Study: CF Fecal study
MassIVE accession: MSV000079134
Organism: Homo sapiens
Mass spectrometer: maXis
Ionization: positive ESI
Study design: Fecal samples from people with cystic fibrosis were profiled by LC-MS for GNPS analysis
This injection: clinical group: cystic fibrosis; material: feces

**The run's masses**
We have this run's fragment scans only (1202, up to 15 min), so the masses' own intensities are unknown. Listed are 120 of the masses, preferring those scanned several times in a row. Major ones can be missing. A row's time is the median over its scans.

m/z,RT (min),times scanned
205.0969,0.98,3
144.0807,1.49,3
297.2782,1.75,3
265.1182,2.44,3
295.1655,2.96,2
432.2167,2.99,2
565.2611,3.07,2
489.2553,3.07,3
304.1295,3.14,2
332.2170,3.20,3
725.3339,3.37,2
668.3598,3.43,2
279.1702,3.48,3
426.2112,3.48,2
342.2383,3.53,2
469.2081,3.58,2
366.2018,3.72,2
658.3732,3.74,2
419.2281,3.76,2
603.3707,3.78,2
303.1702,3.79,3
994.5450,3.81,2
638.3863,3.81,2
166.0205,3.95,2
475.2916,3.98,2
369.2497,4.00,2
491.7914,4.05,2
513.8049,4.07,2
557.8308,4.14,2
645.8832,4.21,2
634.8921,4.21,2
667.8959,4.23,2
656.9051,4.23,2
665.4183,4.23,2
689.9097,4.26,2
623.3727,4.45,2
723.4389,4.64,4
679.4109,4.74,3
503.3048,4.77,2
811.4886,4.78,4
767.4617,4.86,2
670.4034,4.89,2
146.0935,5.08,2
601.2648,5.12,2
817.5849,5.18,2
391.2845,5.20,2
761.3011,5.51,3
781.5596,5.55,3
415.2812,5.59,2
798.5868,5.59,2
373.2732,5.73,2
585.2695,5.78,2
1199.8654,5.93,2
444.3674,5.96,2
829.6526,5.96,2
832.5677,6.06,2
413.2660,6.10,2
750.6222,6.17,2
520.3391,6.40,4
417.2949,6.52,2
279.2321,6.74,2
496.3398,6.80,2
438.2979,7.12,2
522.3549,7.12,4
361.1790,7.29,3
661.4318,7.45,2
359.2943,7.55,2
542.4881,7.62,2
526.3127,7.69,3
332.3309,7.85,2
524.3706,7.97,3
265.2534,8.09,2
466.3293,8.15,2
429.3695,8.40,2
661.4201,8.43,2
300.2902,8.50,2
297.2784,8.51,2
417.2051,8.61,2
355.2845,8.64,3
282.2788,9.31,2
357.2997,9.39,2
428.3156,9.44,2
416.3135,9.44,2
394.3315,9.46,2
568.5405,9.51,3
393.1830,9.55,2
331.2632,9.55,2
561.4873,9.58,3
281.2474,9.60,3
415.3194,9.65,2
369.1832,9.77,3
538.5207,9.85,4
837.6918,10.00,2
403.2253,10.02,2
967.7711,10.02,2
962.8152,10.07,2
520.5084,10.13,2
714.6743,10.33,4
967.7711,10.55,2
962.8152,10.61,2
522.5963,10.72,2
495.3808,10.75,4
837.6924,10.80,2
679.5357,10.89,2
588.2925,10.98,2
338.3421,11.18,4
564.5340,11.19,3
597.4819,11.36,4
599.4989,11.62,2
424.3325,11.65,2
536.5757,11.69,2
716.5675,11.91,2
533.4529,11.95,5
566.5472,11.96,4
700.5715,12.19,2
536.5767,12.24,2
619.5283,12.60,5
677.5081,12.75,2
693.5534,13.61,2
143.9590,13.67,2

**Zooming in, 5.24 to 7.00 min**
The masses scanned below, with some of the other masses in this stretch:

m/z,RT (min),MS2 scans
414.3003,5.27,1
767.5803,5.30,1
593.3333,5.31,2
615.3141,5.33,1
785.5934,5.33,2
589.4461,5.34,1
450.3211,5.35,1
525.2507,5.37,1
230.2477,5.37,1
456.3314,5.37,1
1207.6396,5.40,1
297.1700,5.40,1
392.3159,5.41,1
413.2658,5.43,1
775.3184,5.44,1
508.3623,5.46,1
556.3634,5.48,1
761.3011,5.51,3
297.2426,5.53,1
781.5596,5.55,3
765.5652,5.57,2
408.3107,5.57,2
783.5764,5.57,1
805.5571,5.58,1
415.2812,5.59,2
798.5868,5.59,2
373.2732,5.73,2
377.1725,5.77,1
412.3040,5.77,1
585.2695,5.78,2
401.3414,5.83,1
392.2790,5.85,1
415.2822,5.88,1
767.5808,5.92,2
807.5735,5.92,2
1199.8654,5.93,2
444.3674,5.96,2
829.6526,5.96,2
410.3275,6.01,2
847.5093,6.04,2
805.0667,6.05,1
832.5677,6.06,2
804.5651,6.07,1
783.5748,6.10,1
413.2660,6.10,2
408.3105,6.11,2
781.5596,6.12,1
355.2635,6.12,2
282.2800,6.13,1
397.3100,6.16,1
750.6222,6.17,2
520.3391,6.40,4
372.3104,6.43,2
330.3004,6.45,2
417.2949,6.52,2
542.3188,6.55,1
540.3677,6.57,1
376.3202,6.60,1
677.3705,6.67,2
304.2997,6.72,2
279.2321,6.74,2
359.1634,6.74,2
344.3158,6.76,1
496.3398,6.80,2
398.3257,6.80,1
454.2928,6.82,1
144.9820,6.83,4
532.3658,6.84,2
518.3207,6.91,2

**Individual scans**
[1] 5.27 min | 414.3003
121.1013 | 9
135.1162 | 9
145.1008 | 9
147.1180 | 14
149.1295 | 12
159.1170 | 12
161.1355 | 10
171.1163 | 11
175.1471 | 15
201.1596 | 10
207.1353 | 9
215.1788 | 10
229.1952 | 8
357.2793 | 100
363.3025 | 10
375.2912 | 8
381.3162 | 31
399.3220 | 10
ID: Tentative composition C26H40NO3+.
Fragment ions: m/z 375.2912 C24H39O3+ (loss of C2HN) | m/z 357.2793 C24H37O2+ (loss of C2H3NO) | m/z 229.1952 C17H25+ | m/z 215.1788 C16H23+ | m/z 175.1471 C13H19+ | m/z 171.1163 C13H15+ | m/z 159.1170 C12H15+ | m/z 145.1008 C11H13+ | m/z 135.1162 C10H15+ | m/z 121.1013 C9H13+

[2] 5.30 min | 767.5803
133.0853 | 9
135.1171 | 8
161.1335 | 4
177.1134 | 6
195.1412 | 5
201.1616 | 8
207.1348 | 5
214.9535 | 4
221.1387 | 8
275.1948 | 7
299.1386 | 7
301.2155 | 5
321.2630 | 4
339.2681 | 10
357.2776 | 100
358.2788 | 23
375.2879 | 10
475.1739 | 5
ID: C48H79O7+; most likely C48H78O7 as [M+H]+. No structure assigned. Class: Steroids and steroid derivatives. A better scan would help confirm this.
Fragment ions: m/z 375.2879 C24H39O3+ | m/z 357.2776 C24H37O2+ | m/z 339.2681 C24H35O+ | m/z 321.2630 C17H37O5+ | m/z 301.2155 C20H29O2+ | m/z 135.1171 C10H15+
Ranked candidates for C48H78O7 [M+H]+: 0.06 CC(CCC(=O)OC1CCC2(C)C(C1)CC(O)C1C2CCC2(C)C(C(C)CCC(=O)O)CCC12)C1CCC2C3C(O)CC4CC(O)CCC4(C)C3CCC12C | 0.04 CC(CCC(=O)OC1CCC2(C)C(CCC3C2CC(O)C2(C)C(C(C)CCC(=O)O)CCC32)C1)C1CCC2C3CCC4CC(O)CCC4(C)C3CC(O)C12C | 0.90 something else

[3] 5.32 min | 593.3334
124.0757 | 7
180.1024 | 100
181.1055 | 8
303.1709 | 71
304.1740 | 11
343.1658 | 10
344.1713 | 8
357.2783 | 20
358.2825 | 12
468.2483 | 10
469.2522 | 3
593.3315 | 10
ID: [M+H]+ of C33H44N4O6; best candidate, uncertain: Urobilinogen, CCC1=C(C)C(Cc2[nH]c(Cc3[nH]c(CC4NC(=O)C(C)=C4CC)c(C)c3CCC(=O)O)c(CCC(=O)O)c2C)NC1=O. Class: Tetrapyrroles and derivatives.
Fragment ions: m/z 593.3315 C33H45N4O6+ (precursor) | m/z 468.2483 C26H34N3O5+ | m/z 357.2783 C24H37O2+ | m/z 343.1658 C19H23N2O4+ | m/z 303.1709 C17H23N2O3+ | m/z 180.1024 C10H14NO2+ | m/z 124.0757 C7H10NO+
Ranked candidates for C33H44N4O6 [M+H]+: 0.63 Urobilinogen, CCC1=C(C)C(Cc2[nH]c(Cc3[nH]c(CC4NC(=O)C(C)=C4CC)c(C)c3CCC(=O)O)c(CCC(=O)O)c2C)NC1=O | 0.06 CCC1=C(C)C(Cc2[nH]c(Cc3[nH]c(CC4NC(=O)C(CC)=C4C)c(C)c3CCC(=O)O)c(CCC(=O)O)c2C)NC1=O | 0.31 something else

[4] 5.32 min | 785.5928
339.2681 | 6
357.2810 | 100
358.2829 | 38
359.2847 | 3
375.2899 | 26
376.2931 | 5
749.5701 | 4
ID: Ion formula C48H81O8+; adduct and structure open.

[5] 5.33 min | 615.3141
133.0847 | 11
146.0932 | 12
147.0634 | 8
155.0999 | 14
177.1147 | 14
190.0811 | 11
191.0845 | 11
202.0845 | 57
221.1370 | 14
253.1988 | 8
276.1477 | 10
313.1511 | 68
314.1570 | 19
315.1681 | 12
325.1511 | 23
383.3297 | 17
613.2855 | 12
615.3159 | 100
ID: Comes out with scan 3, and the two masses fit one molecule, C33H44N4O6, as [M+H]+ there and [M+Na]+ here. The ion is then C33H44N4NaO6+.
Fragment ions: m/z 615.3159 C33H44N4NaO6+ (precursor) | m/z 253.1988 C11H26N4NaO+ | m/z 202.0845 C10H13NNaO2+ | m/z 191.0845 C15H11+ | m/z 190.0811 C6H12N3O4+ | m/z 147.0634 C5H8N4Na+
Ranked candidates for C33H44N4O6 [M+Na]+: 0.47 Urobilinogen, CCC1=C(C)C(Cc2[nH]c(Cc3[nH]c(CC4NC(=O)C(C)=C4CC)c(C)c3CCC(=O)O)c(CCC(=O)O)c2C)NC1=O | 0.53 something else

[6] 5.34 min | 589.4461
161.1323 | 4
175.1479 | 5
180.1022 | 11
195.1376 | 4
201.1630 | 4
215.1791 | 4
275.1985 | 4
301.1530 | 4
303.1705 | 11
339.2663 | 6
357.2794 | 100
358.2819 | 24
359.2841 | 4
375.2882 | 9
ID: Tentative composition C36H61O6+.
Fragment ions: m/z 375.2882 C24H39O3+ | m/z 357.2794 C24H37O2+ | m/z 339.2663 C24H35O+ | m/z 175.1479 C13H19+

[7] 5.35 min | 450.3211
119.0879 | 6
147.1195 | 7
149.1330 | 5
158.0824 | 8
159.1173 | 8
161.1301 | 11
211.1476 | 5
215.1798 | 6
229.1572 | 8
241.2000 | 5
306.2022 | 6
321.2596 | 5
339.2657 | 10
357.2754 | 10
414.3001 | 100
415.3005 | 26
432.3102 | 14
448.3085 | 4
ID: C26H44NO5+; most likely C26H43NO5 as [M+H]+. No structure assigned. A better scan would help confirm this.
Fragment ions: m/z 432.3102 C26H42NO4+ (loss of H2O) | m/z 414.3001 C26H40NO3+ (loss of 2 H2O) | m/z 321.2596 C24H33+ | m/z 229.1572 C16H21O+ | m/z 215.1798 C16H23+ | m/z 211.1476 C16H19+ | m/z 159.1173 C12H15+ | m/z 149.1330 C11H17+

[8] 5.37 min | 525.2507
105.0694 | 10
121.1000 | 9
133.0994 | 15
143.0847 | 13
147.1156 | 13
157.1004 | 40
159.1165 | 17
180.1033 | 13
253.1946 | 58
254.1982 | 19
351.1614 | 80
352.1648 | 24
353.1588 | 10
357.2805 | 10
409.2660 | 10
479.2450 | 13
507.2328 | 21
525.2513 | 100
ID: C27H41O8S+; most likely C27H40O8S as [M+H]+. No structure assigned.
Fragment ions: m/z 525.2513 C27H41O8S+ (precursor) | m/z 479.2450 C26H39O6S+ (loss of CH2O2) | m/z 353.1588 C18H25O7+ | m/z 351.1614 C19H27O4S+ | m/z 253.1946 C19H25+ | m/z 159.1165 C12H15+ | m/z 157.1004 C12H13+ | m/z 143.0847 C11H11+ | m/z 105.0694 C8H9+
Ranked candidates for C27H40O8S [M+H]+: 0.11 CC1C2C(CC3C4CC=C5CC(OS(=O)(=O)O)CCC5(C)C4CCC32C)OC12CCC(C(=O)O)CO2 (in silico) | 0.03 CC1C2C(CC3C4CC=C5CC(OS(=O)(=O)O)CCC5(C)C4CCC32C)OC12CCC(C)(C(=O)O)O2 (in silico) | 0.86 something else

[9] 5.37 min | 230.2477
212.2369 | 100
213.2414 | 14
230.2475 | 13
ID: C14H32NO+; most likely C14H31NO as [M+H]+. No structure assigned.
Fragment ions: m/z 230.2475 C14H32NO+ (precursor) | m/z 212.2369 C14H30N+ (loss of H2O)

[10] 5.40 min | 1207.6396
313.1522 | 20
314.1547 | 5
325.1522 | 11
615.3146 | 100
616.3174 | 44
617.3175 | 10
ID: Ion formula C66H88N8NaO12+; adduct and structure open. Some main peaks are unassigned, so the spectrum may be mixed.

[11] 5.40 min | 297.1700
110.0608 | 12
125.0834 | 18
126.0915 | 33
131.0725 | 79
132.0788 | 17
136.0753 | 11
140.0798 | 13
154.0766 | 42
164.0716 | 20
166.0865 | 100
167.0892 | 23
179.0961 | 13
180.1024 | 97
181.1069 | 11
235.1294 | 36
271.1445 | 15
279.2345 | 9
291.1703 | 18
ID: Tentative composition C16H25O5+. The call may need more than this one scan. Some main peaks are unassigned, so the spectrum may be mixed.

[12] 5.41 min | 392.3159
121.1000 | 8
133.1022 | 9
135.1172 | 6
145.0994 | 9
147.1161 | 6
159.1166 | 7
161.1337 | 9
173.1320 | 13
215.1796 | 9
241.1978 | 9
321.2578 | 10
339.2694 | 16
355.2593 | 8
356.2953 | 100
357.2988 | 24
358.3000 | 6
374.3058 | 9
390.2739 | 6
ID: C24H42NO3+; most likely C24H41NO3 as [M+H]+. No structure assigned. Class: Steroids and steroid derivatives.
Fragment ions: m/z 374.3058 C24H40NO2+ (loss of H2O) | m/z 356.2953 C24H38NO+ (loss of 2 H2O) | m/z 339.2694 C24H35O+ (loss of 2 H2O + NH3) | m/z 321.2578 C24H33+ | m/z 215.1796 C16H23+ | m/z 173.1320 C13H17+ | m/z 159.1166 C12H15+ | m/z 147.1161 C11H15+ | m/z 135.1172 C10H15+
Ranked candidates for C24H41NO3 [M+H]+: 0.16 CC(CCC(N)=O)C1CCC2C3C(O)CC4CC(O)CCC4(C)C3CCC12C | 0.11 CC(CCC(N)=O)C1CCC2C3CC(O)C4CC(O)CCC4(C)C3CCC12C (in silico) | 0.08 CC(CCC(N)=O)C1CCC2C3CCC4CC(O)CCC4(C)C3CC(O)C12C | 0.65 something else

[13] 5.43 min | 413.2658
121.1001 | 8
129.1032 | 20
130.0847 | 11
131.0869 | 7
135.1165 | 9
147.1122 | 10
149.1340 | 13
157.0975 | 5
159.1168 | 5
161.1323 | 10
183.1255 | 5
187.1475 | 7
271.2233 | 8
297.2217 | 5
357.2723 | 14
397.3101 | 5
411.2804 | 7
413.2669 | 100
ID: By mass alone: 161.1323 C12H17+, 159.1168 C12H15+, 147.1122 C6H15N2O2+, 135.1165 C10H15+.

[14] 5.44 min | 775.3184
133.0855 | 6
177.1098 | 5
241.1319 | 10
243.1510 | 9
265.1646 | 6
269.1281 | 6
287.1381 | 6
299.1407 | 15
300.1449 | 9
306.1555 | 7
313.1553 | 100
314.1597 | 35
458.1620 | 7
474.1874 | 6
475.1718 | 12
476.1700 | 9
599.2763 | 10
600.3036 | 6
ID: C40H47N4O12+; most likely C40H46N4O12 as [M+H]+. No structure assigned. Class: Tetrapyrroles and derivatives.
Fragment ions: m/z 599.2763 C35H39N2O7+ | m/z 476.1700 C27H26NO7+ | m/z 474.1874 C23H28N3O8+ | m/z 313.1553 C18H21N2O3+ | m/z 306.1555 C13H24NO7+ | m/z 300.1449 C14H22NO6+ | m/z 287.1381 C16H19N2O3+ | m/z 269.1281 C16H17N2O2+ | m/z 241.1319 C15H17N2O+ | m/z 133.0855 C6H13O3+

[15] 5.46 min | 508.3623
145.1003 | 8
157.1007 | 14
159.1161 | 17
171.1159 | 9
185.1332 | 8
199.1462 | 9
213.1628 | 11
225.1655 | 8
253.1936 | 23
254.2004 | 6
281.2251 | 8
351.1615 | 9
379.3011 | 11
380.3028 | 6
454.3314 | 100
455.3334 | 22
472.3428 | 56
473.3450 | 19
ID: Level 3: related to the [M+H]+ ion of trihydroxycholestanoic acid, CC(CCCC(C)C1CCC2C3C(O)CC4CC(O)CCC4(C)C3CC(O)C12C)C(=O)O, with +C2H3NO (+57.0215 Da). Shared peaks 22, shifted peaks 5. Ion C29H50NO6+, neutral C29H49NO6. The link is tentative.
Fragment ions: m/z 472.3428 C29H46NO4+ (loss of 2 H2O) | m/z 454.3314 C29H44NO3+ (loss of 3 H2O) | m/z 379.3011 C27H39O+ | m/z 253.1936 C19H25+ | m/z 213.1628 C16H21+ | m/z 185.1332 C14H17+ | m/z 171.1159 C13H15+ | m/z 159.1161 C12H15+ | m/z 157.1007 C12H13+ | m/z 145.1003 C11H13+

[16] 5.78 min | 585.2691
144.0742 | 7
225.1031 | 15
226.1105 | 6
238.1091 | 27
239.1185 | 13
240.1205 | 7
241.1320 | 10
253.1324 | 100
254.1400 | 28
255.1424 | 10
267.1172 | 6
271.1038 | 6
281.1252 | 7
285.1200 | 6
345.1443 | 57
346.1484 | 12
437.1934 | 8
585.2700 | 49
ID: C33H37N4O6+; most likely C33H36N4O6 as [M+H]+. No structure assigned.
Fragment ions: m/z 585.2700 C33H37N4O6+ (precursor) | m/z 437.1934 C26H29O6+ | m/z 345.1443 C18H21N2O5+ | m/z 285.1200 C11H17N4O5+ | m/z 281.1252 C12H17N4O4+ | m/z 271.1038 C10H15N4O5+ | m/z 267.1172 C21H15+ | m/z 254.1400 C13H20NO4+ | m/z 253.1324 C16H17N2O+ | m/z 241.1320 C15H17N2O+ | m/z 239.1185 C15H15N2O+ | m/z 238.1091 C15H14N2O+• | m/z 225.1031 C14H13N2O+
Ranked candidates for C33H36N4O6 [M+H]+: 0.07 C=CC1=C(C)C(=Cc2[nH]c(Cc3[nH]c(C=C4NC(=O)C(C)=C4CCC(=O)O)c(CCC(=O)O)c3C)c(C)c2C=C)NC1=O | 0.06 C=CC1=C(C)C(=O)NC1=Cc1[nH]c(Cc2[nH]c(C=C3NC(=O)C(C)=C3CCC(=O)O)c(CCC(=O)O)c2C)c(C)c1C=C | 0.05 C=CC1=C(C)C(=O)NC1=Cc1[nH]c(Cc2[nH]c(C=C3NC(=O)C(C)=C3CCC(=O)O)c(CCC(=O)O)c2C)c(C=C)c1C | 0.82 something else

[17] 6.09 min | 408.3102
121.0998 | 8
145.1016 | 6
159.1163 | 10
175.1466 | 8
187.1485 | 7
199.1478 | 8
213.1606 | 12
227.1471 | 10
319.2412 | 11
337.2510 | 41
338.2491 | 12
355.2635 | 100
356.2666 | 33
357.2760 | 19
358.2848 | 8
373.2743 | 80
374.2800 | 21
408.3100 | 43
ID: [M+NH4]+ of C24H38O4; a weak lead is 7alpha-hydroxy-3-oxo-5beta-cholan-24-oate, CC(CCC(=O)O)C1CCC2C3C(O)CC4CC(=O)CCC4(C)C3CCC12C or something close to it. Class: Steroids and steroid derivatives.
Fragment ions: m/z 408.3100 C24H42NO4+ (precursor) | m/z 373.2743 C24H37O3+ (loss of H2O + NH3) | m/z 355.2635 C24H35O2+ (loss of 2 H2O + NH3) | m/z 338.2491 C23H32NO+ | m/z 337.2510 C24H33O+ | m/z 319.2412 C24H31+ | m/z 199.1478 C15H19+ | m/z 187.1485 C14H19+ | m/z 159.1163 C12H15+ | m/z 145.1016 C11H13+
Ranked candidates for C24H38O4 [M+NH4]+: 0.40 7alpha-hydroxy-3-oxo-5beta-cholan-24-oate, CC(CCC(=O)O)C1CCC2C3C(O)CC4CC(=O)CCC4(C)C3CCC12C | 0.24 12alpha-hydroxy-3-oxo-5beta-cholan-24-oate, CC(CCC(=O)O)C1CCC2C3CCC4CC(=O)CCC4(C)C3CC(O)C12C | 0.06 3beta-Hydroxy-11-oxo-5beta-cholan-24-oic Acid, CC(CCC(=O)O)C1CCC2C3CCC4CC(O)CCC4(C)C3C(=O)CC12C | 0.05 CC(CCC(=O)O)C1CCC2C3CC(=O)C4CC(O)CCC4(C)C3CCC12C | 0.25 something else

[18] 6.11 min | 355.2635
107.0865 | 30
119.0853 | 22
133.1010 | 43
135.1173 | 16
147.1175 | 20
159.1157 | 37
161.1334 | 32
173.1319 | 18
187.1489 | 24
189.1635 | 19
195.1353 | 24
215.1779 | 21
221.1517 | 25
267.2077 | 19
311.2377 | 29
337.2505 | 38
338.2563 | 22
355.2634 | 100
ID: Elutes with scan 17, and the two masses fit one molecule, C24H38O4, as [M+NH4]+ there and [M+H-2H2O]+ here. The ion is then C24H35O2+.
Fragment ions: m/z 355.2634 C24H35O2+ (precursor) | m/z 337.2505 C24H33O+ (loss of H2O) | m/z 311.2377 C22H31O+ (loss of C2H4O) | m/z 189.1635 C14H21+ | m/z 187.1489 C14H19+ | m/z 173.1319 C13H17+ | m/z 161.1334 C12H17+ | m/z 159.1157 C12H15+ | m/z 147.1175 C11H15+ | m/z 135.1173 C10H15+ | m/z 133.1010 C10H13+ | m/z 119.0853 C9H11+
Ranked candidates for C24H38O4 [M+H-2H2O]+: 0.15 7alpha-hydroxy-3-oxo-5beta-cholan-24-oate, CC(CCC(=O)O)C1CCC2C3C(O)CC4CC(=O)CCC4(C)C3CCC12C | 0.10 6beta-Hydroxy-3-oxo-5beta-cholan-24-oic Acid, CC(CCC(=O)O)C1CCC2C3CC(O)C4CC(=O)CCC4(C)C3CCC12C | 0.07 12alpha-hydroxy-3-oxo-5beta-cholan-24-oate, CC(CCC(=O)O)C1CCC2C3CCC4CC(=O)CCC4(C)C3CC(O)C12C | 0.03 CC(CCC(=O)O)C1CCC2C3CCC4CC(O)C(=O)CC4(C)C3CCC12C | 0.65 something else

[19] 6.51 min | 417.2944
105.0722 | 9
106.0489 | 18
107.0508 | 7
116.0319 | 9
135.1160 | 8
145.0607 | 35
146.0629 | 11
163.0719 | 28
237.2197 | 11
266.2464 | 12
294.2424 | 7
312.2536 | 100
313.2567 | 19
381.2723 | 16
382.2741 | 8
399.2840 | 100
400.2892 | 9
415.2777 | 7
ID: C21H41N2O6+; most likely C21H40N2O6 as [M+H]+. No structure assigned. Class: Carboxylic acids and derivatives.
Fragment ions: m/z 399.2840 C21H39N2O5+ (loss of H2O) | m/z 381.2723 C21H37N2O4+ (loss of 2 H2O) | m/z 312.2536 C18H34NO3+ | m/z 294.2424 C18H32NO2+ | m/z 266.2464 C17H32NO+ | m/z 237.2197 C16H29O+ | m/z 163.0719 C5H11N2O4+ | m/z 145.0607 C5H9N2O3+ | m/z 135.1160 C10H15+ | m/z 106.0489 C3H8NO3+
Ranked candidates for C21H40N2O6 [M+H]+: 0.20 CCCCCCCCCCCCCC(O)CC(=O)NCC(=O)NC(CO)C(=O)O (in silico) | 0.04 CC(C)CCCCCCCCCCC(O)CC(=O)NCC(=O)NC(CO)C(=O)O (in silico) | 0.76 something else

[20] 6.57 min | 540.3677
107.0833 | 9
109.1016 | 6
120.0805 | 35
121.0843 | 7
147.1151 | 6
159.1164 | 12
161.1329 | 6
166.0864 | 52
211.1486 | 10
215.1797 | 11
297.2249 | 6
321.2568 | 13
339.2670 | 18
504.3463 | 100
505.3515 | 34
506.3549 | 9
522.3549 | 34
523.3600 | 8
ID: Likely Phe-DCA, CC(CCC(=O)NC(Cc1ccccc1)C(=O)O)C1CCC2C3CCC4CC(O)CCC4(C)C3CC(O)C12C (C33H49NO5, [M+H]+). Class: Steroids and steroid derivatives.
Fragment ions: m/z 522.3549 C33H48NO4+ (loss of H2O) | m/z 504.3463 C33H46NO3+ (loss of 2 H2O) | m/z 339.2670 C24H35O+ | m/z 321.2568 C24H33+ | m/z 215.1797 C16H23+ | m/z 211.1486 C16H19+ | m/z 166.0864 C9H12NO2+ (piece *NC(Cc1ccccc1)C(=O)O) | m/z 161.1329 C12H17+ | m/z 159.1164 C12H15+ | m/z 120.0805 C8H10N+ phenylalanine immonium | m/z 109.1016 C8H13+
Ranked candidates for C33H49NO5 [M+H]+: 0.71 Phe-DCA, CC(CCC(=O)NC(Cc1ccccc1)C(=O)O)C1CCC2C3CCC4CC(O)CCC4(C)C3CC(O)C12C | 0.04 Phenylalanine conjugated chenodeoxycholic acid, CC(CCC(=O)NC(Cc1ccccc1)C(=O)O)C1CCC2C3C(O)CC4CC(O)CCC4(C)C3CCC12C | 0.25 something else

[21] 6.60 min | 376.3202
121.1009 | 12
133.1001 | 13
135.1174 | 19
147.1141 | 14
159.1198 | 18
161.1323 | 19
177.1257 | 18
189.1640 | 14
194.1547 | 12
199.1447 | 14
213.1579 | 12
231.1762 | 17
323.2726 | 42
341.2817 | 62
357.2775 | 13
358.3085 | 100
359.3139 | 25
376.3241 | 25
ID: [M+H]+ of C24H41NO2; a weak lead is CC(CCC(N)=O)C1CCC2C3CCC4CC(O)CCC4(C)C3CCC12C or something close to it. Class: Steroids and steroid derivatives.
Fragment ions: m/z 376.3241 C24H42NO2+ (precursor) | m/z 358.3085 C24H40NO+ (loss of H2O) | m/z 341.2817 C24H37O+ (loss of H2O + NH3) | m/z 323.2726 C24H35+ (loss of 2 H2O + NH3) | m/z 194.1547 C12H20NO+ | m/z 189.1640 C14H21+ | m/z 161.1323 C12H17+ | m/z 135.1174 C10H15+ | m/z 133.1001 C10H13+ | m/z 121.1009 C9H13+
Ranked candidates for C24H41NO2 [M+H]+: 0.36 CC(CCC(N)=O)C1CCC2C3CCC4CC(O)CCC4(C)C3CCC12C | 0.17 CC(CCC(N)=O)C1CCC2C3C(O)CC4CCCCC4(C)C3CCC12C | 0.47 something else

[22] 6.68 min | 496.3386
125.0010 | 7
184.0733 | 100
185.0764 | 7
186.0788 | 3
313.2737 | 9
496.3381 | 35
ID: Ion formula C24H51NO7P+; adduct and structure open. Class: Glycerophospholipids. A better scan would help confirm this.
Fragment ions: m/z 496.3381 C24H51NO7P+ (precursor) | m/z 313.2737 C19H37O3+ | m/z 184.0733 C5H15NO4P+

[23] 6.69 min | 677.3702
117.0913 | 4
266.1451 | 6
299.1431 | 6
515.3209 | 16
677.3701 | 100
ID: Tentative composition C31H58NaO14+.
Fragment ions: m/z 677.3701 C31H58NaO14+ (precursor) | m/z 299.1431 C22H19O+ | m/z 117.0913 C6H13O2+
Ranked candidates for C31H58O14 [M+Na]+: 0.23 DGMG(0:0/16:0), CCCCCCCCCCCCCCCC(=O)OC(CO)COC1OC(COC2OC(CO)C(O)C(O)C2O)C(O)C(O)C1O | 0.77 something else

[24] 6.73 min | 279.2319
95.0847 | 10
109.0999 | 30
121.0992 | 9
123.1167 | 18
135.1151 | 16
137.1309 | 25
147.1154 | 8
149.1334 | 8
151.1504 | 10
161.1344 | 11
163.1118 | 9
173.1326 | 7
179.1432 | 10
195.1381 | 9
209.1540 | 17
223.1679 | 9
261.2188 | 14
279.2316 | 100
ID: Ion formula C18H31O2+; adduct and structure open. A better scan would help confirm this.

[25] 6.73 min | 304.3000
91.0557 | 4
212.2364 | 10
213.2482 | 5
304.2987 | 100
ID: Ion formula C21H38N+; adduct and structure open. A better scan would help confirm this.
Fragment ions: m/z 304.2987 C21H38N+ (precursor) | m/z 212.2364 C14H30N+ (loss of C7H8)

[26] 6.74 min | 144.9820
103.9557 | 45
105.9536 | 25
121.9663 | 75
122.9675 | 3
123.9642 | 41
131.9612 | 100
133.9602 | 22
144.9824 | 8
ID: Reads as inorganic or metal-containing ion.

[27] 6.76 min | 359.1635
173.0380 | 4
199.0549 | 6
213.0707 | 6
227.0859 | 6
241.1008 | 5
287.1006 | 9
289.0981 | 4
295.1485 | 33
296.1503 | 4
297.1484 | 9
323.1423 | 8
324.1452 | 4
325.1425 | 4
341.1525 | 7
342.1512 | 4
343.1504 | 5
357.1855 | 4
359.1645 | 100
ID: [M+H]+ of C16H26N2O5S; best candidate, uncertain: O=C(O)CCCCCC(CCCC1SCC2NC(=O)NC21)C(=O)O.
Fragment ions: m/z 359.1645 C16H27N2O5S+ (precursor) | m/z 341.1525 C16H25N2O4S+ (loss of H2O) | m/z 323.1423 C16H23N2O3S+ (loss of 2 H2O) | m/z 295.1485 C15H23N2O2S+ (loss of CH2O2 + H2O) | m/z 289.0981 C12H19NO5S+• | m/z 241.1008 C11H17N2O2S+ | m/z 227.0859 C10H15N2O2S+
Ranked candidates for C16H26N2O5S [M+H]+: 0.61 O=C(O)CCCCCC(CCCC1SCC2NC(=O)NC21)C(=O)O | 0.39 something else

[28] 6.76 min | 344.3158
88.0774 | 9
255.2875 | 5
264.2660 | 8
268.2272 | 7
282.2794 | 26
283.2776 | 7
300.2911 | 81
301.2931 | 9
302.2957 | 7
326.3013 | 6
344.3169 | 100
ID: Tentatively the lipid Cer 20:0;O2 (C20H41NO3, [M+H]+). The call may need more than this one scan.
Fragment ions: m/z 344.3169 C20H42NO3+ (precursor) | m/z 300.2911 C18H38NO2+ (loss of C2H4O) | m/z 282.2794 C18H36NO+ (loss of C2H6O2)

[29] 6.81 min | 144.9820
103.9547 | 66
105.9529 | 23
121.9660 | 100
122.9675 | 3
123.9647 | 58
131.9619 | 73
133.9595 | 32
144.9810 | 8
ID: Reads as inorganic or metal-containing ion.

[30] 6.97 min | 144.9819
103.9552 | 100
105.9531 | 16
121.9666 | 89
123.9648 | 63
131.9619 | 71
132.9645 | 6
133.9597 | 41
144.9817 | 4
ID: Reads as inorganic or metal-containing ion.

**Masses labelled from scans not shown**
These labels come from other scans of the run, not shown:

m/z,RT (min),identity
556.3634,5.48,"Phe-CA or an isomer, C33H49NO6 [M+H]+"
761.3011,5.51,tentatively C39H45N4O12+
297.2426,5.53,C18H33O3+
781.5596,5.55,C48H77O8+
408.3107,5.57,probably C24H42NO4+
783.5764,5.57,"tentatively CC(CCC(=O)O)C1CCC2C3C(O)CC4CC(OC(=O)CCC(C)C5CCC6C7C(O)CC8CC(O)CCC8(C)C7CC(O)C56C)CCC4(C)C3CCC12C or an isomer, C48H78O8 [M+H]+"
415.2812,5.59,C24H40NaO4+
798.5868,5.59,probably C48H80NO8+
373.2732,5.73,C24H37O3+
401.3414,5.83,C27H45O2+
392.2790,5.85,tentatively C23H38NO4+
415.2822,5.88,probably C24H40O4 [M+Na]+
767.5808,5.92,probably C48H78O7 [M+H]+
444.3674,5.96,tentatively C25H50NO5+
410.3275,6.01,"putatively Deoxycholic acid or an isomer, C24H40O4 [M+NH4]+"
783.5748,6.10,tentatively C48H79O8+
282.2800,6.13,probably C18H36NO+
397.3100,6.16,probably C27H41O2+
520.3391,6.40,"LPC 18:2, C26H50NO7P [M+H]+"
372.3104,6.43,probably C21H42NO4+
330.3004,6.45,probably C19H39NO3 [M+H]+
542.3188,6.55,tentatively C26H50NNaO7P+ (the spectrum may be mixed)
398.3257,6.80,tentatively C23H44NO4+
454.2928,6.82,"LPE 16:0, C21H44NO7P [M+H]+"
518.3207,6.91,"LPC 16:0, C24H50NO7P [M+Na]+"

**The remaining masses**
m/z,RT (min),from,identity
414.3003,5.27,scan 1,tentatively C26H40NO3+
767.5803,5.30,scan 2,probably C48H78O7 [M+H]+
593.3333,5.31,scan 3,"tentatively Urobilinogen, C33H44N4O6 [M+H]+"
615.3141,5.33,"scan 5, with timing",probably [M+Na]+ of the molecule that gives 593.3333 (tentatively Urobilinogen)
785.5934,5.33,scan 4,probably C48H81O8+
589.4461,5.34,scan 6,tentatively C36H61O6+
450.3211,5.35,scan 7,probably C26H43NO5 [M+H]+
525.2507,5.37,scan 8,probably C27H40O8S [M+H]+
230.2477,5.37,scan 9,probably C14H31NO [M+H]+
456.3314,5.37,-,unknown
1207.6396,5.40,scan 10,probably C66H88N8NaO12+ (the spectrum may be mixed)
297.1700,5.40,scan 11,tentatively C16H25O5+ (the spectrum may be mixed)
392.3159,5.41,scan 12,probably C24H41NO3 [M+H]+
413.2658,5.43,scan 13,unknown
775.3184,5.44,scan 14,probably C40H46N4O12 [M+H]+
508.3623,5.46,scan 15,probably C29H49NO6 [M+H]+
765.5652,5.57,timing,probably [M+H-H2O]+ of the molecule that gives 783.5764 (C48H78O8)
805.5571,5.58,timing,probably [M+Na]+ of the molecule that gives 783.5764 (C48H78O8)
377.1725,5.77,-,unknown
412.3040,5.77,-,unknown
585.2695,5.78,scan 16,probably C33H36N4O6 [M+H]+
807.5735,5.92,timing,probably [2M+Na]+ of the molecule that gives 415.2822 (C24H40O4)
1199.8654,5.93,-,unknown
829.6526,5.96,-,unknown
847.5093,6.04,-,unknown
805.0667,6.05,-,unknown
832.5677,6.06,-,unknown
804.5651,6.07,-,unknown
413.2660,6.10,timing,probably [M+Na]+ of the molecule that gives 408.3105 (tentatively 7alpha-hydroxy-3-oxo-5beta-cholan-24-oate or an isomer)
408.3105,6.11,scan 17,"tentatively 7alpha-hydroxy-3-oxo-5beta-cholan-24-oate or an isomer, C24H38O4 [M+NH4]+"
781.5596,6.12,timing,probably [2M+H]+ of the molecule that gives 408.3105 (tentatively 7alpha-hydroxy-3-oxo-5beta-cholan-24-oate or an isomer)
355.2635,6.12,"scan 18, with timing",probably [M+H-2H2O]+ of the molecule that gives 408.3105 (tentatively 7alpha-hydroxy-3-oxo-5beta-cholan-24-oate or an isomer)
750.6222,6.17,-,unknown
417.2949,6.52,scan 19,probably C21H40N2O6 [M+H]+
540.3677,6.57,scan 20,"likely Phe-DCA, C33H49NO5 [M+H]+"
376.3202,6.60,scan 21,"tentatively CC(CCC(N)=O)C1CCC2C3CCC4CC(O)CCC4(C)C3CCC12C or an isomer, C24H41NO2 [M+H]+"
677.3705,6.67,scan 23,tentatively C31H58NaO14+
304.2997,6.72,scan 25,probably C21H38N+
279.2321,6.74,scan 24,probably C18H31O2+
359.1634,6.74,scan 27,"tentatively O=C(O)CCCCCC(CCCC1SCC2NC(=O)NC21)C(=O)O, C16H26N2O5S [M+H]+"
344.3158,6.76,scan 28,"tentatively Cer 20:0;O2, C20H41NO3 [M+H]+"
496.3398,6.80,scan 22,probably C24H51NO7P+
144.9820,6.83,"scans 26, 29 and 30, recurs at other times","probably an inorganic or metal-containing ion (perhaps background, or a peak's tail)"
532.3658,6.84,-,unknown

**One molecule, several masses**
- At 5.31 min, 2 masses probably come from one molecule, tentatively Urobilinogen (C33H44N4O6): 593.3333 [M+H]+ and 615.3141 [M+Na]+.
- At 5.57 min, 3 masses probably come from one molecule, tentatively CC(CCC(=O)O)C1CCC2C3C(O)CC4CC(OC(=O)CCC(C)C5CCC6C7C(O)CC8CC(O)CCC8(C)C7CC(O)C56C)CCC4(C)C3CCC12C or an isomer (C48H78O8): 783.5764 [M+H]+, 805.5571 [M+Na]+ and 765.5652 [M+H-H2O]+.
- At 5.88 min, 2 masses probably come from one molecule, C24H40O4: 415.2822 [M+Na]+ and 807.5735 [2M+Na]+.
- At 6.11 min, 4 masses probably come from one molecule, tentatively 7alpha-hydroxy-3-oxo-5beta-cholan-24-oate or an isomer (C24H38O4): 408.3105 [M+NH4]+, 413.2660 [M+Na]+, 355.2635 [M+H-2H2O]+ and 781.5596 [2M+H]+.